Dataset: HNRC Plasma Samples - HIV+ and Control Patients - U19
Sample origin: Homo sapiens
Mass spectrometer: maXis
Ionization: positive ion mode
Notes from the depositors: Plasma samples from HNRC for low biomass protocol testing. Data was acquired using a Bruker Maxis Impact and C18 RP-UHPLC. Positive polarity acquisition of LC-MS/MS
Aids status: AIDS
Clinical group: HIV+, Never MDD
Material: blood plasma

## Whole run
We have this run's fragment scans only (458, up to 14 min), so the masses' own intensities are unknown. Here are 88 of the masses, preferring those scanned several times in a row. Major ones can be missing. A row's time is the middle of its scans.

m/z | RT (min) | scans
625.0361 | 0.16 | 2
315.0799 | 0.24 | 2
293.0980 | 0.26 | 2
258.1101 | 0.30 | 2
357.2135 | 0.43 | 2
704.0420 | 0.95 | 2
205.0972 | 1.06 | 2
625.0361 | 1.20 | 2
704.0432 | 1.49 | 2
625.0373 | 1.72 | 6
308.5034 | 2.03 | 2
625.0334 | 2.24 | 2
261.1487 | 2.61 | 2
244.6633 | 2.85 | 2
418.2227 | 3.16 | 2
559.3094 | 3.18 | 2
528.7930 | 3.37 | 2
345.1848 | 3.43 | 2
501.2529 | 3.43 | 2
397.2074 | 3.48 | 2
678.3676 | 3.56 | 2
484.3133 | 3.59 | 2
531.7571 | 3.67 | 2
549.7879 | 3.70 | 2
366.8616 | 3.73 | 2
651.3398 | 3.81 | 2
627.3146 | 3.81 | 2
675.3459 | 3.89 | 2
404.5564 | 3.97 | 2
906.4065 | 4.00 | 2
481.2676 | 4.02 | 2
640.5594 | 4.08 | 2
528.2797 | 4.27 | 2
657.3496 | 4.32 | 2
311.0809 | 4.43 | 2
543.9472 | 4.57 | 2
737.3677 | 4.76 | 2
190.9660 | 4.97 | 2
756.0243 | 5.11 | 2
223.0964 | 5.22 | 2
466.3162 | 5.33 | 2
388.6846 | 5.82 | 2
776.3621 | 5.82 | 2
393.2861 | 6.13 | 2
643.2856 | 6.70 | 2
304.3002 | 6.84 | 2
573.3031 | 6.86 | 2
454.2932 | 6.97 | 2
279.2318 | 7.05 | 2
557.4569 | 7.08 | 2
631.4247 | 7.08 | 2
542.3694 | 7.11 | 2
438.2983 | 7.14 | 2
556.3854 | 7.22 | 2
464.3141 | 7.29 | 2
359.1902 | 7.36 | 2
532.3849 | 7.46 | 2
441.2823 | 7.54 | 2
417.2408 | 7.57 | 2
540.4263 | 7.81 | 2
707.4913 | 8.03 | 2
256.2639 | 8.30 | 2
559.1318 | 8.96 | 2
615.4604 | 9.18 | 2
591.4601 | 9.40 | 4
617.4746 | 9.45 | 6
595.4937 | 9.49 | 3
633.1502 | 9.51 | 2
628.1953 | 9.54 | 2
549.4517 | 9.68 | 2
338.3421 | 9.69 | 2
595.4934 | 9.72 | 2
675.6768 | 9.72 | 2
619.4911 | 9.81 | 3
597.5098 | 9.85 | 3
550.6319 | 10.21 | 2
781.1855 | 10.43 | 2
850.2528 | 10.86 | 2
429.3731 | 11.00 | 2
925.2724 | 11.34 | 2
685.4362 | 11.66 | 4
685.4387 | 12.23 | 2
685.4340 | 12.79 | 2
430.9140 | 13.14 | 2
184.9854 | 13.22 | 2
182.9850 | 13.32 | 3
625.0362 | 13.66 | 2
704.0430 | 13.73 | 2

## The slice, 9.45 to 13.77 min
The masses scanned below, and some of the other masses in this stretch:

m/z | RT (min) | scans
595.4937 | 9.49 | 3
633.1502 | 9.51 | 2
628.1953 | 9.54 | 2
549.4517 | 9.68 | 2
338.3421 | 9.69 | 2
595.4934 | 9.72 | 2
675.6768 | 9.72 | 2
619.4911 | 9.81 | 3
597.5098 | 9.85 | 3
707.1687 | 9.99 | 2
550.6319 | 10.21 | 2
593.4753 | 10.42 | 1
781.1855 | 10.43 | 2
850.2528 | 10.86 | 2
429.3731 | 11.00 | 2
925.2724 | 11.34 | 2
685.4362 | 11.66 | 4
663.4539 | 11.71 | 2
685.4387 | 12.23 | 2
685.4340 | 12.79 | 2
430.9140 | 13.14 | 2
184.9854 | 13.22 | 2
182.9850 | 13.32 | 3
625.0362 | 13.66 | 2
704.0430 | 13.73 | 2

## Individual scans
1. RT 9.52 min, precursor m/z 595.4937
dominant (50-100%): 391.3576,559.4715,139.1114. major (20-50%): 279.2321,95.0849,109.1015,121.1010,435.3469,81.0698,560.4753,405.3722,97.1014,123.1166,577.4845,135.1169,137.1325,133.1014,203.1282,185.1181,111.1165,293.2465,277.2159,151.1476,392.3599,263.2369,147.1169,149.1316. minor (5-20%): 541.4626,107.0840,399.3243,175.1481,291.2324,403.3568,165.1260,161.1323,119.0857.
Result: Peaks explained: 559.4715 C36H63O4+, 391.3576 C26H47O2+, 279.2321 C18H31O2+, 139.1114 C9H15O+. Likely formula C36H66O6 ([M+H]+, ion C36H67O6+). Estimated probability 0.71.
Ranked candidates for C36H66O6 [M+H]+:
13,24-dioxohexatriacontanedioic acid, O=C(O)CCCCCCCCCCCC(=O)CCCCCCCCCCC(=O)CCCCCCCCCCCC(=O)O (4%)
CCCCCCC(O)CC=CCCCCCCC(C(=O)O)C(=CCCCCCCCCO)CCCCCCCC(=O)O (3%)
something else (93%)

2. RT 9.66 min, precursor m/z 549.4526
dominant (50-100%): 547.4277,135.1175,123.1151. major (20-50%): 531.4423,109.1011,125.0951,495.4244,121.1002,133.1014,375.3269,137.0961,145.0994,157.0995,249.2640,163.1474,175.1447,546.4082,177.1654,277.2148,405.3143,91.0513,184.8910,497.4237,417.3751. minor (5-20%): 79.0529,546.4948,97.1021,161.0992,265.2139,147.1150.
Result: Neutral losses: H2O to 531.4423. Low-mass fragments fit 163.1474 C12H19+, 137.0961 C9H13O+, 133.1014 C10H13+, 109.1011 C8H13+.

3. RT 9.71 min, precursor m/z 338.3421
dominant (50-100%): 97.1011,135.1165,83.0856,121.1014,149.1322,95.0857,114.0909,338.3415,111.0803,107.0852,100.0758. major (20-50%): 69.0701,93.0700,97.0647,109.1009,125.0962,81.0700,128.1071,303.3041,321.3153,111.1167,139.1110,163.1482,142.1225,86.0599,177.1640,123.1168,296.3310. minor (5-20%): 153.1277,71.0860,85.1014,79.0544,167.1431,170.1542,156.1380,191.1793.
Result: Fragments: 135.1165 C10H15+, 121.1014 C9H13+, 97.1011 C7H13+, 83.0856 C6H11+. The ion is C22H44NO+. Estimated probability 1.00.

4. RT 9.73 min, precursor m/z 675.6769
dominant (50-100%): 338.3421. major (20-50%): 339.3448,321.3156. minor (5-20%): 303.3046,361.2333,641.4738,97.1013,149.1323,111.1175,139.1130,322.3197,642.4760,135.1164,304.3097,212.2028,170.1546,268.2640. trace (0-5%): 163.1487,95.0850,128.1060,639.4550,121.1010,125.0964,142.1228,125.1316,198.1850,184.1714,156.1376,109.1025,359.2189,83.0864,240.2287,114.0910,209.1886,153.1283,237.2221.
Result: Assigned product ions: 338.3421 C22H44NO+, 321.3156 C22H41O+. The ion is C44H87N2O2+. Estimated probability 0.99.

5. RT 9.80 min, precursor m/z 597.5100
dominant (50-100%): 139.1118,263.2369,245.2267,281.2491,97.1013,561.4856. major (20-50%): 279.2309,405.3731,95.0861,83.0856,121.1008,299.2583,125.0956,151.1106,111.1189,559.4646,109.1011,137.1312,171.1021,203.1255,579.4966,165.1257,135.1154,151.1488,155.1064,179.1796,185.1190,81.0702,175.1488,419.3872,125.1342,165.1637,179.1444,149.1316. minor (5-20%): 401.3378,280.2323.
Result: Fragments: 263.2369 C18H31O+, 245.2267 C18H29+, 139.1118 C9H15O+, 97.1013 C7H13+. Best ion formula, uncertain: C36H69O6+. Estimated probability 0.87.

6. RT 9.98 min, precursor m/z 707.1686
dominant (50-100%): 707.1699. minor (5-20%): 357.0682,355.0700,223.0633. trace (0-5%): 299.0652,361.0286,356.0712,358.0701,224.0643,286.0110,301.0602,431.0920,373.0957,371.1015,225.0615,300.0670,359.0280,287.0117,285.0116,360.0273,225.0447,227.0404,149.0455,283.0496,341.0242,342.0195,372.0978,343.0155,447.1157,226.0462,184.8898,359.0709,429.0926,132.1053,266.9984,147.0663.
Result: Reads as siloxane background ion. This scan alone may not settle the call. Estimated probability 0.93.

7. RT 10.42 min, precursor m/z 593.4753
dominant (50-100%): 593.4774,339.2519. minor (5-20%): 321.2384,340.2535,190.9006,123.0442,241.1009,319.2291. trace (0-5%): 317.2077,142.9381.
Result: Peaks explained: 339.2519 C20H35O4+, 123.0442 C7H7O2+. Likely formula C34H66O6 ([M+Na]+, ion C34H66NaO6+). Estimated probability 0.76. Class: Fatty Acyls.

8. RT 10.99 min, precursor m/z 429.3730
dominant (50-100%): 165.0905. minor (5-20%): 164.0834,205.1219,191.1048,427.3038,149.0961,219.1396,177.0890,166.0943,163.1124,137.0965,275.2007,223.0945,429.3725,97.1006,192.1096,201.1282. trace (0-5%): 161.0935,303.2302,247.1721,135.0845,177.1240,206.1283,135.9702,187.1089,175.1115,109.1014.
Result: The ion is C29H49O2+. This scan alone may not settle the call. Estimated probability 0.97.

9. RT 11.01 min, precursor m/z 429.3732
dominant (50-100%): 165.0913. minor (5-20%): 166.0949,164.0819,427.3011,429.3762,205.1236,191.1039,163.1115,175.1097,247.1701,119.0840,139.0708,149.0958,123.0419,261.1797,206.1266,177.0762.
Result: Peaks explained: 165.0913 C10H13O2+, 163.1115 C11H15O+, 149.0958 C10H13O+. The ion is C29H49O2+. Estimated probability 0.99.

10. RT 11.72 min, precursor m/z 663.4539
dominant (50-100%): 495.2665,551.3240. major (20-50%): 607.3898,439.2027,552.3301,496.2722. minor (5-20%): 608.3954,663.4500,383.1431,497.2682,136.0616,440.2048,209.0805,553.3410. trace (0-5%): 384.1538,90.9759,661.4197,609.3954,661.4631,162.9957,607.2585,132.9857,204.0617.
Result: Neutral losses: C4H8 (butene) to 607.3898. C42H63O4P, seen as [M+H]+. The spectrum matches Tris(2,4-di-tert-butylphenyl)phosphate, CC(C)(C)c1ccc(OP(=O)(Oc2ccc(C(C)(C)C)cc2C(C)(C)C)Oc2ccc(C(C)(C)C)cc2C(C)(C)C)c(C(C)(C)C)c1 (MSI level 2).

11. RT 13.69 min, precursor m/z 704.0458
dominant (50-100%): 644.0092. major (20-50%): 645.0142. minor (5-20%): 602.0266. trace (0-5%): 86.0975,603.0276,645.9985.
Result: Assigned ions: 645.9985 C16H16ClF3N3O19+, 644.0092 C18H18ClF3NO19+. Formula only (level 4): C19H21ClF3N3O20, [M+H]+.

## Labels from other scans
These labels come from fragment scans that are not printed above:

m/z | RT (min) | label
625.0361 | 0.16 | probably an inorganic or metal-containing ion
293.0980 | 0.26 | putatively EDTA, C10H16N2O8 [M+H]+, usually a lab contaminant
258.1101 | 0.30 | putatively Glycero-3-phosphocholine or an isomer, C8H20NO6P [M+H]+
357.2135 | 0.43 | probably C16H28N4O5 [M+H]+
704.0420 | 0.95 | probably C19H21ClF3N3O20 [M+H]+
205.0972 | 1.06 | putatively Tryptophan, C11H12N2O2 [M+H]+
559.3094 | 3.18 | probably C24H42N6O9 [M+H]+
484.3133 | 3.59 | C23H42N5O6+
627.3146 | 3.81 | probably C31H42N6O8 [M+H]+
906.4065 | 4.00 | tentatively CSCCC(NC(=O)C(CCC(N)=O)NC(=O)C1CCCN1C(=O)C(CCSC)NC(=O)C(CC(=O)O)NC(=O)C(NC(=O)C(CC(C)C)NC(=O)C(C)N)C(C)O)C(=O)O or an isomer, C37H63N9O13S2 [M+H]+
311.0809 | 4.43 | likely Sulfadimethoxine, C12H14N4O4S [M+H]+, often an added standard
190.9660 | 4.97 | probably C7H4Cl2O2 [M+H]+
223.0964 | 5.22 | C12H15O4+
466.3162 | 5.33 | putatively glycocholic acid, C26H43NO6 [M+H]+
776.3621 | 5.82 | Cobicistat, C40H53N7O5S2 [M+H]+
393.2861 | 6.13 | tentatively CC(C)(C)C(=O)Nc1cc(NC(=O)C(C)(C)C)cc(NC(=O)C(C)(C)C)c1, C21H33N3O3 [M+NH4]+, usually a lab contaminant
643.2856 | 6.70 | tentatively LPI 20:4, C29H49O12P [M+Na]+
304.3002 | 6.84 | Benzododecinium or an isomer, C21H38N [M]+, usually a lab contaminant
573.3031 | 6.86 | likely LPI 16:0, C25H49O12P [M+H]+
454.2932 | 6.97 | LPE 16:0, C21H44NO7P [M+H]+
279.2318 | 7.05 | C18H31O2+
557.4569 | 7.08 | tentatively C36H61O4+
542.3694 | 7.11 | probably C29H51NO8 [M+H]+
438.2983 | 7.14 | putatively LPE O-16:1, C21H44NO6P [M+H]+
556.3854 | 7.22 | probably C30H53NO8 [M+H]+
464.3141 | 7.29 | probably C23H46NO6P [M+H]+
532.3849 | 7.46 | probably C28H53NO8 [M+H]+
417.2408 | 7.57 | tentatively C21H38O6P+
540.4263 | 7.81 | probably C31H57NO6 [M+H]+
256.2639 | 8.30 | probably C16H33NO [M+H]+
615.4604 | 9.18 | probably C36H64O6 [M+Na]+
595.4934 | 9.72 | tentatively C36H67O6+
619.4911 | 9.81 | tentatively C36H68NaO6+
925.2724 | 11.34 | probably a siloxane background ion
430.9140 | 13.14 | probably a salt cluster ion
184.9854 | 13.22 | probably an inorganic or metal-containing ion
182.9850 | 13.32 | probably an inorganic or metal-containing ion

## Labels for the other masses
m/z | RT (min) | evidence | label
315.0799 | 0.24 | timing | probably [M+Na]+ of the molecule that gives 293.0980 (putatively EDTA), usually a lab contaminant
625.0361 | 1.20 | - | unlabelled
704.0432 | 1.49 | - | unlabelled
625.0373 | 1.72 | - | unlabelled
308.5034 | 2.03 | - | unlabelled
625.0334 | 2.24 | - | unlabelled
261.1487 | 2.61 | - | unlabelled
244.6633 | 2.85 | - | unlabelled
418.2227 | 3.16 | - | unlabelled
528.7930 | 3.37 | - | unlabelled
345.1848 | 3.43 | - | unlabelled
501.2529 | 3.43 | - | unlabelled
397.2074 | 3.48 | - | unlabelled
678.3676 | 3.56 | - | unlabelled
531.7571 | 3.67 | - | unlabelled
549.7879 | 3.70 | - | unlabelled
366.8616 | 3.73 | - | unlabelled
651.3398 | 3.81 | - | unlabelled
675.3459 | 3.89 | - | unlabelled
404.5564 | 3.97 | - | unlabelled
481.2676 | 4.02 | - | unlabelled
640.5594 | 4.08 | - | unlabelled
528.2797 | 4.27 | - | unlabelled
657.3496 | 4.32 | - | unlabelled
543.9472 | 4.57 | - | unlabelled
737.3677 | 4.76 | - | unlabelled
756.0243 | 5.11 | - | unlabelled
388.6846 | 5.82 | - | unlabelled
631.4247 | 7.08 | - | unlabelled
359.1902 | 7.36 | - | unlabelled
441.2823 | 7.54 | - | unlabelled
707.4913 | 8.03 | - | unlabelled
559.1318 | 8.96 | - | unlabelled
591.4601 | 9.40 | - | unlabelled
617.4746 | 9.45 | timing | probably [M+Na]+ of the molecule that gives 595.4937 (C36H66O6)
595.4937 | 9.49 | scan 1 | probably C36H66O6 [M+H]+
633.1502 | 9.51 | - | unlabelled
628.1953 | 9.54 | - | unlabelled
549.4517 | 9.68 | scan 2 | unlabelled
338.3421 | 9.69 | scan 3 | C22H44NO+
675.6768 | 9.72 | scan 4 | C44H87N2O2+
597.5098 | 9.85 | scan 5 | tentatively C36H69O6+
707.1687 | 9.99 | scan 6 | probably a siloxane background ion
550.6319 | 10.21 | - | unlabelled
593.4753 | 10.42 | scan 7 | probably C34H66O6 [M+Na]+
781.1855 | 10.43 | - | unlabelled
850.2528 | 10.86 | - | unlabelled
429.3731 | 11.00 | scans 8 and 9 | probably C29H49O2+
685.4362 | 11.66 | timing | probably [M+Na]+ of the molecule that gives 663.4539 (putatively Tris(2,4-di-tert-butylphenyl)phosphate), usually a lab contaminant
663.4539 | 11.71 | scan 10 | putatively Tris(2,4-di-tert-butylphenyl)phosphate, C42H63O4P [M+H]+, usually a lab contaminant
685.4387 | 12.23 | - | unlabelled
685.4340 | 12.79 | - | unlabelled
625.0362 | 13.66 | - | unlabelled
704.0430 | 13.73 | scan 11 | probably C19H21ClF3N3O20 [M+H]+

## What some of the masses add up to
- At 0.26 min, 2 masses probably come from one molecule, putatively EDTA (C10H16N2O8), usually a lab contaminant: 293.0980 [M+H]+ and 315.0799 [M+Na]+.
- At 9.49 min, 2 masses probably come from one molecule, C36H66O6: 595.4937 [M+H]+ and 617.4746 [M+Na]+.
- At 11.71 min, 2 masses probably come from one molecule, putatively Tris(2,4-di-tert-butylphenyl)phosphate (C42H63O4P), usually a lab contaminant: 663.4539 [M+H]+ and 685.4362 [M+Na]+.